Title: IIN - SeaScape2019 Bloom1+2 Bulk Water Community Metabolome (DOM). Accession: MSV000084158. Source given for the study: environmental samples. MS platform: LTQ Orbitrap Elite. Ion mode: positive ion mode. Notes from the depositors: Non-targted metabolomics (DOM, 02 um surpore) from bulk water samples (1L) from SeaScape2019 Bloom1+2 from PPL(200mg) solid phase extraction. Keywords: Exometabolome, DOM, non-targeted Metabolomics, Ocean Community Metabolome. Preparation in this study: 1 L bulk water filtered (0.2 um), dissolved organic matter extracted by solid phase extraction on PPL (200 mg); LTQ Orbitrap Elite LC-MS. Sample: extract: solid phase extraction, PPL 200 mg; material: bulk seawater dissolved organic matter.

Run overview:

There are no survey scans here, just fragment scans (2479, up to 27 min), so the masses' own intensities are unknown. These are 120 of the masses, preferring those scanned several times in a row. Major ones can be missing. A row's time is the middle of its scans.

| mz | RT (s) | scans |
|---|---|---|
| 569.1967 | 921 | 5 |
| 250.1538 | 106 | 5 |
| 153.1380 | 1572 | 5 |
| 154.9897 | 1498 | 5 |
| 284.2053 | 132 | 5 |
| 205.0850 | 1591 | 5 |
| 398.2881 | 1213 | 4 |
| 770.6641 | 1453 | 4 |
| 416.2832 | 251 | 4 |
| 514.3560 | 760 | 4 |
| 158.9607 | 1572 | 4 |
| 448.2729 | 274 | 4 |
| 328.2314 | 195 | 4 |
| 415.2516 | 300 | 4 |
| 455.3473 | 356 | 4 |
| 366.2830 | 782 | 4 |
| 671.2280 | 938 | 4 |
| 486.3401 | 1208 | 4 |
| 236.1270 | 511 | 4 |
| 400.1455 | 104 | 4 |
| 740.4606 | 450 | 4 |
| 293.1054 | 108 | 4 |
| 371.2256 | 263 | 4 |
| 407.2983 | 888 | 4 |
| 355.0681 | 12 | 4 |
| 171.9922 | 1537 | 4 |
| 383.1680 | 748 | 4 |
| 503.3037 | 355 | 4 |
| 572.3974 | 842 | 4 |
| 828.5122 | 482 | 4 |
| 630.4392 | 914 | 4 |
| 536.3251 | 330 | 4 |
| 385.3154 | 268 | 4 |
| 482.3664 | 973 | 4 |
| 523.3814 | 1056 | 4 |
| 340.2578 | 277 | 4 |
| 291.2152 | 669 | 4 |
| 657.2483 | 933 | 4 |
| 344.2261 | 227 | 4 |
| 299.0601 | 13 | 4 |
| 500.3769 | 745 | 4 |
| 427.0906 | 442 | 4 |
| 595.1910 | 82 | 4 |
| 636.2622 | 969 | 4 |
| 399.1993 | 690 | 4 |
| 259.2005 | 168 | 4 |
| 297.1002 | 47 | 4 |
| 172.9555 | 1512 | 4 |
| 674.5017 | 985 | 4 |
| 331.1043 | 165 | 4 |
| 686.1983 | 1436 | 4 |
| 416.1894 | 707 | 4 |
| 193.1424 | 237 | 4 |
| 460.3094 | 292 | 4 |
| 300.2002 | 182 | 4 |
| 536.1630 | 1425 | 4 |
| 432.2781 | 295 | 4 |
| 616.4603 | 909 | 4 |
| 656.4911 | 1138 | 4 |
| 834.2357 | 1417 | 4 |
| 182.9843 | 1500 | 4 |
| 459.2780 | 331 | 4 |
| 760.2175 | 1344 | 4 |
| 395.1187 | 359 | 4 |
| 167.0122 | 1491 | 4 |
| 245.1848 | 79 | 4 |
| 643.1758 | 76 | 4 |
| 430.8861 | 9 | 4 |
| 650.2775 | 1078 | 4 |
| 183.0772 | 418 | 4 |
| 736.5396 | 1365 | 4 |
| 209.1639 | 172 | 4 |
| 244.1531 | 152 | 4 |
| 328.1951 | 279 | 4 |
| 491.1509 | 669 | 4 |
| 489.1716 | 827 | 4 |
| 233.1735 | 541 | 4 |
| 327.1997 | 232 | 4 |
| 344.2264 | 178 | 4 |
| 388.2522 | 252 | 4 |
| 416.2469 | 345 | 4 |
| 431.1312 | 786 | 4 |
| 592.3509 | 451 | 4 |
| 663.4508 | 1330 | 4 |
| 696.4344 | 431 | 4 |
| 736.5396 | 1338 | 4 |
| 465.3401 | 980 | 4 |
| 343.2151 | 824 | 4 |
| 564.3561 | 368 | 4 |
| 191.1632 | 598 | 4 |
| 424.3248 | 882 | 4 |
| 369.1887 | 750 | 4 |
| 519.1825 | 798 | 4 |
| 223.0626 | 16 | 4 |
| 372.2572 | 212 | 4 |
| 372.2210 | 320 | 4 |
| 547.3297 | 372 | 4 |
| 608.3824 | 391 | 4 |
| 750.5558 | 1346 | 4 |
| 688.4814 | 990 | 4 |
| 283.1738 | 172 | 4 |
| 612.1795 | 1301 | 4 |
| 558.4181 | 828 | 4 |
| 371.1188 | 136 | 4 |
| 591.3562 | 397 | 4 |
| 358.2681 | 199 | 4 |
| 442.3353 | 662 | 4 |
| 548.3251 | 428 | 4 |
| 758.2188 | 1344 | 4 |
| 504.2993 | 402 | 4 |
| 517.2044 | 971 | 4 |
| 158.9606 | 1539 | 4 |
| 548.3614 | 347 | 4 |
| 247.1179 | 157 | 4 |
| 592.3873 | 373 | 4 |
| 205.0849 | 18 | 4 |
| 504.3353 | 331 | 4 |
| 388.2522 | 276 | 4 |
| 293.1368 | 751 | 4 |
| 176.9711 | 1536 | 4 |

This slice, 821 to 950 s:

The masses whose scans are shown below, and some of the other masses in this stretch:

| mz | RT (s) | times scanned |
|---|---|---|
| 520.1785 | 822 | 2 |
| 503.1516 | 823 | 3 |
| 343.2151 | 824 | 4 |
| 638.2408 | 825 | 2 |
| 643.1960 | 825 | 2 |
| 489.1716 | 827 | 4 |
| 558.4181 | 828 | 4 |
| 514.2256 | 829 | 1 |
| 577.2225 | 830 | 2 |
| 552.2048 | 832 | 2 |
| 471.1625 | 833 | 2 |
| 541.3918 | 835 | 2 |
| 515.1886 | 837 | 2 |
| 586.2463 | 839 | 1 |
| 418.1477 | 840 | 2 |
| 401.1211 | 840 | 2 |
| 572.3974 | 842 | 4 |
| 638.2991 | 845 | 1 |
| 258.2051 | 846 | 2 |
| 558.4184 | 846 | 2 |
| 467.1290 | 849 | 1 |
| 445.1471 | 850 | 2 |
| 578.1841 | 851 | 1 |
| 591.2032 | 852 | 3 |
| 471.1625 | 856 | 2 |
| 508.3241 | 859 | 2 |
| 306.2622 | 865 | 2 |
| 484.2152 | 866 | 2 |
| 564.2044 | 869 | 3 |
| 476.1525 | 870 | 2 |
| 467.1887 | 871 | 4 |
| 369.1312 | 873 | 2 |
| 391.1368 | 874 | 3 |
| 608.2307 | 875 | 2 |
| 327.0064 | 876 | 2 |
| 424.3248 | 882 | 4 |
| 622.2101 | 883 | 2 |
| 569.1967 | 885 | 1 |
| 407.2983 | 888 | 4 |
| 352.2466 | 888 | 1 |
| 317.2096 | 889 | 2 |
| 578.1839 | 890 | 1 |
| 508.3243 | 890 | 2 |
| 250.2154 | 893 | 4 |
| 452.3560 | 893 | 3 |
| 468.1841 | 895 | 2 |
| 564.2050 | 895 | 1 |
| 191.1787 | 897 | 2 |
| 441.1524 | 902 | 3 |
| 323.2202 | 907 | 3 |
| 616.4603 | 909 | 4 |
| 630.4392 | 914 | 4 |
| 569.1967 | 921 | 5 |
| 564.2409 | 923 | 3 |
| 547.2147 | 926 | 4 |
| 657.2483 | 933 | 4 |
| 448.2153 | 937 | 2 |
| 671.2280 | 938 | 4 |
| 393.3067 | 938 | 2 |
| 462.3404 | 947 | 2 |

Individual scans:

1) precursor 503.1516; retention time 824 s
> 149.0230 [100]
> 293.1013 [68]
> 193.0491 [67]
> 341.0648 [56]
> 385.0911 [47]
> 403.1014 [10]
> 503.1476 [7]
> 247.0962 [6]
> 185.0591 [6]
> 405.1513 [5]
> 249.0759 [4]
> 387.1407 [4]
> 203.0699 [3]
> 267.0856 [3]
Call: Ion C25H27O11+, likely [M+H]+ of C25H26O11; structure open.
Fragment ions:
  503.1476 = C25H27O11+ precursor
  403.1014 = C20H19O9+
  385.0911 = C20H17O8+
  341.0648 = C18H13O7+
  293.1013 = C15H17O6+
  247.0962 = C14H15O4+
  193.0491 = C10H9O4+
  185.0591 = C12H9O2+
  149.0230 = C8H5O3+

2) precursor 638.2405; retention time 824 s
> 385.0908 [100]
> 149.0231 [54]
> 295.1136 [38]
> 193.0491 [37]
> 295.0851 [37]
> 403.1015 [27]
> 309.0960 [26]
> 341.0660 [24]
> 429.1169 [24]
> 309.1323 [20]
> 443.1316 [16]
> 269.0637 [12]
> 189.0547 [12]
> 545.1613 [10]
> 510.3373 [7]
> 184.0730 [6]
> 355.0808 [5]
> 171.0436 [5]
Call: Ion C30H40NO14+, likely [M+NH4]+ of C30H36O14; structure open.
Fragment ions:
  443.1316 = C23H23O9+
  429.1169 = C22H21O9+
  403.1015 = C20H19O9+
  385.0908 = C20H17O8+
  355.0808 = C19H15O7+
  309.1323 = C16H21O6+
  309.0960 = C15H17O7+
  193.0491 = C10H9O4+
  189.0547 = C11H9O3+
  171.0436 = C11H7O2+
  149.0231 = C8H5O3+

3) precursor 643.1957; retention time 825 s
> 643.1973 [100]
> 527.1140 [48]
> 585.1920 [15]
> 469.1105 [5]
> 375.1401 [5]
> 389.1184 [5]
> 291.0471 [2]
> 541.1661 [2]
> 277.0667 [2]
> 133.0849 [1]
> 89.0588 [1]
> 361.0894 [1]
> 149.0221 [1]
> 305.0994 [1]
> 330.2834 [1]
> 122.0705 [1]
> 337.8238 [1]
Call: Comes out with scan 2, and the two masses fit one molecule, C30H36O14, as [M+NH4]+ there and [M+Na]+ here. That would make the ion C30H36NaO14+.
Fragment ions:
  643.1973 = C30H36NaO14+ precursor
  585.1920 = C28H34NaO12+ loss of C2H2O2
  527.1140 = C24H24NaO12+
  389.1184 = C18H22NaO8+
  375.1401 = C18H24NaO7+

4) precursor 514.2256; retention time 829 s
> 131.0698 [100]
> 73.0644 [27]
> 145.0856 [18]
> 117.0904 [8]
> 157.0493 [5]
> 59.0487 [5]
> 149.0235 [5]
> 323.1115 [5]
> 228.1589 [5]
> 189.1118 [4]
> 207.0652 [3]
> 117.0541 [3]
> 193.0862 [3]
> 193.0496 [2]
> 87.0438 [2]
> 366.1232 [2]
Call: Best ion formula, uncertain: C24H36NO11+.
Fragment ions:
  323.1115 = C16H19O7+
  228.1589 = C12H22NO3+
  157.0493 = C7H9O4+
  149.0235 = C8H5O3+
  145.0856 = C7H13O3+
  131.0698 = C6H11O3+
  117.0904 = C6H13O2+
  73.0644 = C4H9O+
  59.0487 = C3H7O+

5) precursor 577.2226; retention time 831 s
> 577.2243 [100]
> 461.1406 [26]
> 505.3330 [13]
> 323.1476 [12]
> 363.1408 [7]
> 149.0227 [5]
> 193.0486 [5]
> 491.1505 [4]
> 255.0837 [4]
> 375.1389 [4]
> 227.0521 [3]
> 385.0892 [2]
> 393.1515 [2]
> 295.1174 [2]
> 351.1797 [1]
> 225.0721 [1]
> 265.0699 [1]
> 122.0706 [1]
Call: Ion C27H38NaO12+, likely [M+Na]+ of C27H38O12; structure open.
Fragment ions:
  577.2243 = C27H38NaO12+ precursor
  491.1505 = C22H28NaO11+ loss of C5H10O
  461.1406 = C21H26NaO10+
  393.1515 = C18H26NaO8+
  385.0892 = C18H18NaO8+
  363.1408 = C17H24NaO7+
  351.1797 = C19H27O6+
  323.1476 = C17H23O6+
  295.1174 = C15H19O6+
  265.0699 = C13H13O6+
  255.0837 = C10H16NaO6+
  227.0521 = C8H12NaO6+
  225.0721 = C9H14NaO5+
  193.0486 = C10H9O4+
  149.0227 = C8H5O3+

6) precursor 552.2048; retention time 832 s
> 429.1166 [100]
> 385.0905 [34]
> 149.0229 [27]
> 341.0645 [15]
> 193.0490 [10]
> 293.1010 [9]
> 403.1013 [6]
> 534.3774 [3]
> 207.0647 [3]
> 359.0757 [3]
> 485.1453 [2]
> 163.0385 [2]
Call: Ion C26H34NO12+, likely [M+NH4]+ of C26H30O12; structure open. Some main peaks are unassigned, so the spectrum may be mixed.

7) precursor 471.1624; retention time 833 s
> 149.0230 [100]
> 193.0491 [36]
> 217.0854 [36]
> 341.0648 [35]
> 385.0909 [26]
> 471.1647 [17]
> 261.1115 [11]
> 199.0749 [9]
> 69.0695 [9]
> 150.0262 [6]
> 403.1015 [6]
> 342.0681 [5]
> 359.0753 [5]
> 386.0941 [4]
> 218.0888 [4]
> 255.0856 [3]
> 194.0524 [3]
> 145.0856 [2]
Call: Best ion formula, uncertain: C25H27O9+. Possibly formed in the source.
Fragment ions:
  471.1647 = C25H27O9+ precursor
  403.1015 = C20H19O9+ loss of C5H8
  385.0909 = C20H17O8+ loss of C5H10O
  359.0753 = C18H15O8+
  341.0648 = C18H13O7+
  261.1115 = C15H17O4+
  217.0854 = C13H13O3+
  199.0749 = C13H11O2+
  193.0491 = C10H9O4+
  149.0230 = C8H5O3+
  69.0695 = C5H9+

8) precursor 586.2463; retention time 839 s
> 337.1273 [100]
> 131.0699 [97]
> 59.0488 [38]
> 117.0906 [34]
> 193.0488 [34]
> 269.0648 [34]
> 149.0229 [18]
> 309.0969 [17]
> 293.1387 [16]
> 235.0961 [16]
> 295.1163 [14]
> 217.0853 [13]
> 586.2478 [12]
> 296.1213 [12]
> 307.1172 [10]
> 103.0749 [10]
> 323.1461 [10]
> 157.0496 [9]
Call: Best ion formula, uncertain: C27H40NO13+.
Fragment ions:
  586.2478 = C27H40NO13+ precursor
  337.1273 = C17H21O7+
  309.0969 = C15H17O7+
  307.1172 = C16H19O6+
  295.1163 = C15H19O6+
  269.0648 = C12H13O7+
  235.0961 = C13H15O4+
  217.0853 = C13H13O3+
  193.0488 = C10H9O4+
  157.0496 = C7H9O4+
  149.0229 = C8H5O3+
  131.0699 = C6H11O3+
  117.0906 = C6H13O2+
  103.0749 = C5H11O2+
  59.0488 = C3H7O+

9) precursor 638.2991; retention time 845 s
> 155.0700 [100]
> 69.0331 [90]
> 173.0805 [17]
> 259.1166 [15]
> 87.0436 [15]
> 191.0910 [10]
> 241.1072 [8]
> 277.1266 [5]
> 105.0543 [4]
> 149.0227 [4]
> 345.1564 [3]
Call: Likely CC(O)CC(=O)OC(C)CC(=O)OC(C)CC(=O)OC(C)CC(=O)OC(C)CC(=O)OC(C)CC(=O)OC(C)CC(=O)O (C28H44O15, [M+NH4]+). Likely class: Carboxylic acids and derivatives.
Chance of each structure for C28H44O15 [M+NH4]+:
  0.78 CC(O)CC(=O)OC(C)CC(=O)OC(C)CC(=O)OC(C)CC(=O)OC(C)CC(=O)OC(C)CC(=O)OC(C)CC(=O)O
  0.22 not listed
Fragment ions:
  277.1266 = C12H21O7+
  259.1166 = C12H19O6+
  241.1072 = C12H17O5+
  191.0910 = C8H15O5+
  173.0805 = C8H13O4+
  155.0700 = C8H11O3+
  149.0227 = C8H5O3+
  105.0543 = C4H9O3+
  87.0436 = C4H7O2+
  69.0331 = C4H5O+

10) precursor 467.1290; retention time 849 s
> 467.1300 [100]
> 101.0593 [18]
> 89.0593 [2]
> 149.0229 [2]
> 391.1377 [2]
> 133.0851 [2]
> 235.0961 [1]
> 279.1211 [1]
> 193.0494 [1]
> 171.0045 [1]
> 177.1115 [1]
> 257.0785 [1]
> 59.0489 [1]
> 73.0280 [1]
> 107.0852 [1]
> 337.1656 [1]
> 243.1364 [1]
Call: Ion C23H24NaO9+, likely [M+Na]+ of C23H24O9; structure open. Another ion of the same compound would help confirm this.
Fragment ions:
  467.1300 = C23H24NaO9+ precursor
  391.1377 = C20H23O8+ loss of C3HNaO
  279.1211 = C15H19O5+
  257.0785 = C13H14NaO4+
  235.0961 = C13H15O4+
  193.0494 = C10H9O4+
  177.1115 = C8H17O4+
  149.0229 = C8H5O3+
  133.0851 = C6H13O3+
  101.0593 = C5H9O2+
  89.0593 = C4H9O2+

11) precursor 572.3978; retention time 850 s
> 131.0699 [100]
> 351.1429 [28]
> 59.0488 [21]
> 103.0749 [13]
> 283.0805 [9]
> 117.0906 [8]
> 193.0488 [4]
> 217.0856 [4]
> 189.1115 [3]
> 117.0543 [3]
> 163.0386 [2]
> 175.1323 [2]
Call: Best ion formula, uncertain: C27H58NO11+.
Fragment ions:
  193.0488 = C10H9O4+
  131.0699 = C6H11O3+
  117.0906 = C6H13O2+
  103.0749 = C5H11O2+
  59.0488 = C3H7O+

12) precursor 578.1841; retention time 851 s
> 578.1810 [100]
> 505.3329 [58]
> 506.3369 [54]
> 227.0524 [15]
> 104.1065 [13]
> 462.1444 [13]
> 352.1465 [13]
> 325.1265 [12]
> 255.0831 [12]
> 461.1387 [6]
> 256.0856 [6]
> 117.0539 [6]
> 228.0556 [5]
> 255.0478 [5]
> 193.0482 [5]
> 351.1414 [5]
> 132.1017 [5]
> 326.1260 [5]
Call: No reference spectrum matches. Formula: undetermined. By mass alone: 132.1017 C6H14NO2+, 117.0539 C5H9O3+, 104.1065 C5H14NO+. Possible markers: 104.1065 (choline).

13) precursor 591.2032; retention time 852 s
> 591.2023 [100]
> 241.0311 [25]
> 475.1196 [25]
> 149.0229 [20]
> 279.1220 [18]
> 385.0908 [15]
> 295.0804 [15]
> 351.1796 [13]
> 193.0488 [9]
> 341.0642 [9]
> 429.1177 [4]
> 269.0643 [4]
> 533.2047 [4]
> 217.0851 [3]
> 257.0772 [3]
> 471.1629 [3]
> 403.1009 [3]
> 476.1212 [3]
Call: Best ion formula, uncertain: C29H35O13+. Another ion of the same compound would help confirm this.
Fragment ions:
  591.2023 = C29H35O13+ precursor
  471.1629 = C25H27O9+
  429.1177 = C22H21O9+
  403.1009 = C20H19O9+
  385.0908 = C20H17O8+
  351.1796 = C19H27O6+
  341.0642 = C18H13O7+
  295.0804 = C14H15O7+
  279.1220 = C15H19O5+
  269.0643 = C12H13O7+
  217.0851 = C13H13O3+
  193.0488 = C10H9O4+
  149.0229 = C8H5O3+

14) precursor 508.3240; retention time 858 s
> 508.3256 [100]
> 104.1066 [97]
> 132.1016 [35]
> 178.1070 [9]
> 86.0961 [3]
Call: [M+H]+ of C28H45NO7; a weak lead is CCC=CCC=CCC=CCC=CCC=CCC(=O)OCC(O)COC(OCC[N+](C)(C)C)C(=O)[O-] or something close to it.
Chance of each structure for C28H45NO7 [M+H]+:
  0.41 CCC=CCC=CCC=CCC=CCC=CCC(=O)OCC(O)COC(OCC[N+](C)(C)C)C(=O)[O-]
  0.59 not listed
Fragment ions:
  508.3256 = C28H46NO7+ precursor
  178.1070 = C7H16NO4+
  132.1016 = C6H14NO2+
  104.1066 = C5H14NO+

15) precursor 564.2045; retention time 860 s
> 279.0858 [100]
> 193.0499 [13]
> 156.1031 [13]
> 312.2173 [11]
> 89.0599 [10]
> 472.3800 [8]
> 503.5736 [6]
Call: Ion C27H34NO12+, likely [M+NH4]+ of C27H30O12; structure open. This scan alone may not settle the call.
Fragment ions:
  279.0858 = C14H15O6+
  193.0499 = C10H9O4+
  89.0599 = C4H9O2+

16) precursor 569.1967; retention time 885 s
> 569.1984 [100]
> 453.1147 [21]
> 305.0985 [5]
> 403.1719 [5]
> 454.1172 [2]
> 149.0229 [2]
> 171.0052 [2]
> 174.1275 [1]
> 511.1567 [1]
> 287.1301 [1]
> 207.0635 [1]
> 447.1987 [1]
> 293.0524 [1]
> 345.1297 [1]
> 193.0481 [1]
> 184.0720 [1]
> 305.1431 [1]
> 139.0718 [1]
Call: Ion C28H34NaO11+, likely [M+Na]+ of C28H34O11; structure open.
Fragment ions:
  569.1984 = C28H34NaO11+ precursor
  453.1147 = C22H22NaO9+
  403.1719 = C20H28NaO7+
  305.0985 = C14H18NaO6+
  149.0229 = C8H5O3+

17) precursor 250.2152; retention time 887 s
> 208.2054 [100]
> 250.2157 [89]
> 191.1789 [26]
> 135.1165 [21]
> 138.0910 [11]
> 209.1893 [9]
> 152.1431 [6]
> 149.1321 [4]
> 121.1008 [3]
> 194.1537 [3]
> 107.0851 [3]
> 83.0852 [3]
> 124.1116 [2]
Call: Ion formula C16H28NO+; adduct and structure open.
Fragment ions:
  250.2157 = C16H28NO+ precursor
  209.1893 = C14H25O+ loss of C2H3N
  208.2054 = C14H26N+ loss of C2H2O
  191.1789 = C14H23+ loss of C2H5NO
  152.1431 = C10H18N+ loss of C6H10O
  149.1321 = C11H17+
  138.0910 = C8H12NO+
  135.1165 = C10H15+

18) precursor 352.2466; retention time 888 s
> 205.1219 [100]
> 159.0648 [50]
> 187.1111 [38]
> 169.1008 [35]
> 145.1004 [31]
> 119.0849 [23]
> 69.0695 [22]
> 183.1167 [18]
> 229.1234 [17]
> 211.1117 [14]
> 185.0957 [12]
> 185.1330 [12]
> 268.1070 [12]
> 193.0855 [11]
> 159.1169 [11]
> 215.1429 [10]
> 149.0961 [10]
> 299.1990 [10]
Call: Ion C20H34NO4+, likely [M+NH4]+ of C20H30O4; structure open.
Fragment ions:
  299.1990 = C20H27O2+ loss of 2 H2O + NH3
  205.1219 = C13H17O2+
  193.0855 = C11H13O3+
  187.1111 = C13H15O+
  185.0957 = C13H13O+
  183.1167 = C14H15+
  169.1008 = C13H13+
  159.1169 = C12H15+
  159.0648 = C7H11O4+
  149.0961 = C10H13O+
  145.1004 = C11H13+
  119.0849 = C9H11+
  69.0695 = C5H9+

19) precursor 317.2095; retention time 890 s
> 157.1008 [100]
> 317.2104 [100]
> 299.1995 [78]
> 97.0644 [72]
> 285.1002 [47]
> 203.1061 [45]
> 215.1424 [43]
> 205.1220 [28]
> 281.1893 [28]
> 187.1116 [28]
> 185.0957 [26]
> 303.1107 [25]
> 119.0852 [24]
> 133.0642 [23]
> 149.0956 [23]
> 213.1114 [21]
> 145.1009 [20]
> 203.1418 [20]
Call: Ion formula C20H29O3+; adduct and structure open.
Fragment ions:
  317.2104 = C20H29O3+ precursor
  299.1995 = C20H27O2+ loss of H2O
  281.1893 = C20H25O+ loss of 2 H2O
  215.1424 = C15H19O+
  205.1220 = C13H17O2+
  203.1418 = C14H19O+
  203.1061 = C13H15O2+
  187.1116 = C13H15O+
  185.0957 = C13H13O+
  157.1008 = C12H13+
  149.0956 = C10H13O+
  145.1009 = C11H13+
  133.0642 = C9H9O+
  119.0852 = C9H11+
  97.0644 = C6H9O+

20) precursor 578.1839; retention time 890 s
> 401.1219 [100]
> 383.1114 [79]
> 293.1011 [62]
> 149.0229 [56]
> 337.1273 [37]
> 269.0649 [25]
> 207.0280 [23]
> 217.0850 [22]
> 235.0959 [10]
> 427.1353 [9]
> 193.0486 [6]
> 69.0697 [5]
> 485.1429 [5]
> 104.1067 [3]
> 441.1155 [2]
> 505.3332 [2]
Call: Ion C27H32NO13+, likely [M+NH4]+ of C27H28O13; structure open.
Fragment ions:
  485.1429 = C25H25O10+ loss of C2H7NO3
  401.1219 = C21H21O8+
  383.1114 = C21H19O7+
  337.1273 = C17H21O7+
  293.1011 = C15H17O6+
  269.0649 = C12H13O7+
  235.0959 = C13H15O4+
  217.0850 = C13H13O3+
  207.0280 = C10H7O5+
  193.0486 = C10H9O4+
  149.0229 = C8H5O3+
  69.0697 = C5H9+

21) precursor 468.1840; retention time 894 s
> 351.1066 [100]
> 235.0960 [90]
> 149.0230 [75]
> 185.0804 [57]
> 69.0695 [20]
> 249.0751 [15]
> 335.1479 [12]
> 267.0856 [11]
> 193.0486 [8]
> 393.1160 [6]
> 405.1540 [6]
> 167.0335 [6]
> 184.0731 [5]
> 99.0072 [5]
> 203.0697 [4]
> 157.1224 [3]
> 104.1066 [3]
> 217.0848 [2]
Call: Ion C22H30NO10+, likely [M+NH4]+ of C22H26O10; structure open.
Fragment ions:
  405.1540 = C21H25O8+ loss of CH5NO2
  393.1160 = C19H21O9+ loss of C3H9NO
  351.1066 = C17H19O8+
  335.1479 = C18H23O6+
  267.0856 = C13H15O6+
  249.0751 = C13H13O5+
  235.0960 = C13H15O4+
  193.0486 = C10H9O4+
  185.0804 = C9H13O4+
  167.0335 = C8H7O4+
  149.0230 = C8H5O3+
  99.0072 = C4H3O3+
  69.0695 = C5H9+

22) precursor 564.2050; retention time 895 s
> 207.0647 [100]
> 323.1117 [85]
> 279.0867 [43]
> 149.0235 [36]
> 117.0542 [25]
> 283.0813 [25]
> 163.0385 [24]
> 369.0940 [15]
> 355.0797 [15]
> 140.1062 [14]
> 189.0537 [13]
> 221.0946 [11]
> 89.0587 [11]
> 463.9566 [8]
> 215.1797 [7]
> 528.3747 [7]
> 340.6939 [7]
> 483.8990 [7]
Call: Ion C27H34NO12+, likely [M+NH4]+ of C27H30O12; structure open.
Fragment ions:
  355.0797 = C19H15O7+
  323.1117 = C16H19O7+
  283.0813 = C13H15O7+
  221.0946 = C16H13O+
  215.1797 = C16H23+
  207.0647 = C11H11O4+
  189.0537 = C11H9O3+
  163.0385 = C9H7O3+
  149.0235 = C8H5O3+
  117.0542 = C5H9O3+
  89.0587 = C4H9O2+

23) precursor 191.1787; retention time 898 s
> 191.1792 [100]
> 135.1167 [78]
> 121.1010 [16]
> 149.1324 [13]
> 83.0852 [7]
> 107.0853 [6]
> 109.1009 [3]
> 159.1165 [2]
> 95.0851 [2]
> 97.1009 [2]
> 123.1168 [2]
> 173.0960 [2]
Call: Ion formula C14H23+; adduct and structure open.
Fragment ions:
  191.1792 = C14H23+ precursor
  149.1324 = C11H17+ loss of C3H6
  135.1167 = C10H15+ loss of C4H8
  121.1010 = C9H13+ loss of C5H10
  107.0853 = C8H11+ loss of C6H12
  83.0852 = C6H11+

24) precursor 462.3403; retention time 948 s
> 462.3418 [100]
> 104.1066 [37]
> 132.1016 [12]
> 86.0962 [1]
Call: [M+H]+ of C24H47NO7; a weak lead is LDGCC 14:0, CCCCCCCCCCCCCC(=O)OCC(O)COC(OCC[N+](C)(C)C)C(=O)[O-] or something close to it.
Fragment ions:
  462.3418 = C24H48NO7+ precursor
  132.1016 = C6H14NO2+
  104.1066 = C5H14NO+

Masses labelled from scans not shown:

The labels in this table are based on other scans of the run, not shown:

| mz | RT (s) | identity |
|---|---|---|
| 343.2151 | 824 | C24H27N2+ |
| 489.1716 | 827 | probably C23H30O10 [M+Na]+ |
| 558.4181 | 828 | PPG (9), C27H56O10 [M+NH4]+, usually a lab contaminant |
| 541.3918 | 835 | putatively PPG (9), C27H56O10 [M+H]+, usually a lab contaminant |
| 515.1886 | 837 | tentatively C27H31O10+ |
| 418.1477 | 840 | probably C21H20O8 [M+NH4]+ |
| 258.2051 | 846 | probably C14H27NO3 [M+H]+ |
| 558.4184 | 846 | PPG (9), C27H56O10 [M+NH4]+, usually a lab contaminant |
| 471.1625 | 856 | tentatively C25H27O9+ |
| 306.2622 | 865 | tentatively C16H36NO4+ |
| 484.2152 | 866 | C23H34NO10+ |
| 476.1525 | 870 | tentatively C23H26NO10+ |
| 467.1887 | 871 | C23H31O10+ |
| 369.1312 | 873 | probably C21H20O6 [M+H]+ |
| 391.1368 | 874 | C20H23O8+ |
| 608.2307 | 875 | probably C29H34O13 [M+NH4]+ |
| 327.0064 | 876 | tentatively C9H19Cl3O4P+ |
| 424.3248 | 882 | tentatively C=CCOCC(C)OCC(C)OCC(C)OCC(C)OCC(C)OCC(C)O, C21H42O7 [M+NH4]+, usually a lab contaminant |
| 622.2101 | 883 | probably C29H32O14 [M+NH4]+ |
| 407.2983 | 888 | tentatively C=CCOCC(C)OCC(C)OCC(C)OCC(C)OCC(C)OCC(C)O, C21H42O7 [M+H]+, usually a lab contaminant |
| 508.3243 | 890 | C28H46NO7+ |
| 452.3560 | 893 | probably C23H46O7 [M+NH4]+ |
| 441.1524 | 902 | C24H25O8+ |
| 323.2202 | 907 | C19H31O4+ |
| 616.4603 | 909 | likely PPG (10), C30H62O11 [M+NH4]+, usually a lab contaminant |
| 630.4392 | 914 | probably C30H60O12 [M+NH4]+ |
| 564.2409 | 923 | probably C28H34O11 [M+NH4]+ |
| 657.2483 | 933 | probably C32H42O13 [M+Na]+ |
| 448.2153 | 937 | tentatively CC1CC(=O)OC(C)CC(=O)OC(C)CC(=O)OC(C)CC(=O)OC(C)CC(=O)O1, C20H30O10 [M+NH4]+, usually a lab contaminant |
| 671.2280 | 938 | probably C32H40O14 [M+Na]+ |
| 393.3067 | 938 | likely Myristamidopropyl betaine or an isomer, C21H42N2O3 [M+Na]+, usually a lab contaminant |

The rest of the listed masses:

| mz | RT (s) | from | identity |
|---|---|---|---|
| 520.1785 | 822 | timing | probably [M+NH4]+ of the molecule that gives 503.1516 (C25H26O11) |
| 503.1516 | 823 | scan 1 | probably C25H26O11 [M+H]+ |
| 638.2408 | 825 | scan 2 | probably C30H36O14 [M+NH4]+ |
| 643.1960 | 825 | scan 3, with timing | probably [M+Na]+ of the molecule that gives 638.2408 (C30H36O14) |
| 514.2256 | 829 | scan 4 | tentatively C24H36NO11+ |
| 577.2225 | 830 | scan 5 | probably C27H38O12 [M+Na]+ |
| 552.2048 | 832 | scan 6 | probably C26H30O12 [M+NH4]+ (the spectrum may be mixed) |
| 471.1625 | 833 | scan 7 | tentatively C25H27O9+ |
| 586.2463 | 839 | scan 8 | tentatively C27H40NO13+ |
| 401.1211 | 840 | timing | probably [M+H]+ of the molecule that gives 418.1477 (C21H20O8) |
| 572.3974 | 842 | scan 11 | tentatively C27H58NO11+ |
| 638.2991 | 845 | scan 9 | likely CC(O)CC(=O)OC(C)CC(=O)OC(C)CC(=O)OC(C)CC(=O)OC(C)CC(=O)OC(C)CC(=O)OC(C)CC(=O)O, C28H44O15 [M+NH4]+, usually a lab contaminant |
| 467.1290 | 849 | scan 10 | probably C23H24O9 [M+Na]+ |
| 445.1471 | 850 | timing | probably [M+H]+ of the molecule that gives 467.1290 (C23H24O9) |
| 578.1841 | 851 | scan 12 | unknown |
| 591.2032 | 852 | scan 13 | tentatively C29H35O13+ |
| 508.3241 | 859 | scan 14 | tentatively CCC=CCC=CCC=CCC=CCC=CCC(=O)OCC(O)COC(OCC[N+](C)(C)C)C(=O)[O-] or an isomer, C28H45NO7 [M+H]+ |
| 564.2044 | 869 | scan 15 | probably C27H30O12 [M+NH4]+ |
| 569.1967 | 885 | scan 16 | probably C28H34O11 [M+Na]+ |
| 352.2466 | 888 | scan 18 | probably C20H30O4 [M+NH4]+ |
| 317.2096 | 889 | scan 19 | C20H29O3+ |
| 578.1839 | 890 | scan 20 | probably C27H28O13 [M+NH4]+ |
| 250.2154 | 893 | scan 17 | C16H28NO+ |
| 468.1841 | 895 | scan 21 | probably C22H26O10 [M+NH4]+ |
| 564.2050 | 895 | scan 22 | probably C27H30O12 [M+NH4]+ |
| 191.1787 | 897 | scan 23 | C14H23+ |
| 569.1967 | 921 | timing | probably [M+Na]+ of the molecule that gives 564.2409 (C28H34O11) |
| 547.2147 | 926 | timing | probably [M+H]+ of the molecule that gives 564.2409 (C28H34O11) |
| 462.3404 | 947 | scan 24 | tentatively LDGCC 14:0 or an isomer, C24H47NO7 [M+H]+ |

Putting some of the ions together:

- At 823 s, 2 masses probably come from one molecule, C25H26O11: 503.1516 [M+H]+ and 520.1785 [M+NH4]+.
- At 825 s, 2 masses probably come from one molecule, C30H36O14: 638.2408 [M+NH4]+ and 643.1960 [M+Na]+.
- At 840 s, 2 masses probably come from one molecule, C21H20O8: 418.1477 [M+NH4]+ and 401.1211 [M+H]+.
- At 849 s, 2 masses probably come from one molecule, C23H24O9: 467.1290 [M+Na]+ and 445.1471 [M+H]+.
- At 923 s, 3 masses probably come from one molecule, C28H34O11: 564.2409 [M+NH4]+, 547.2147 [M+H]+ and 569.1967 [M+Na]+.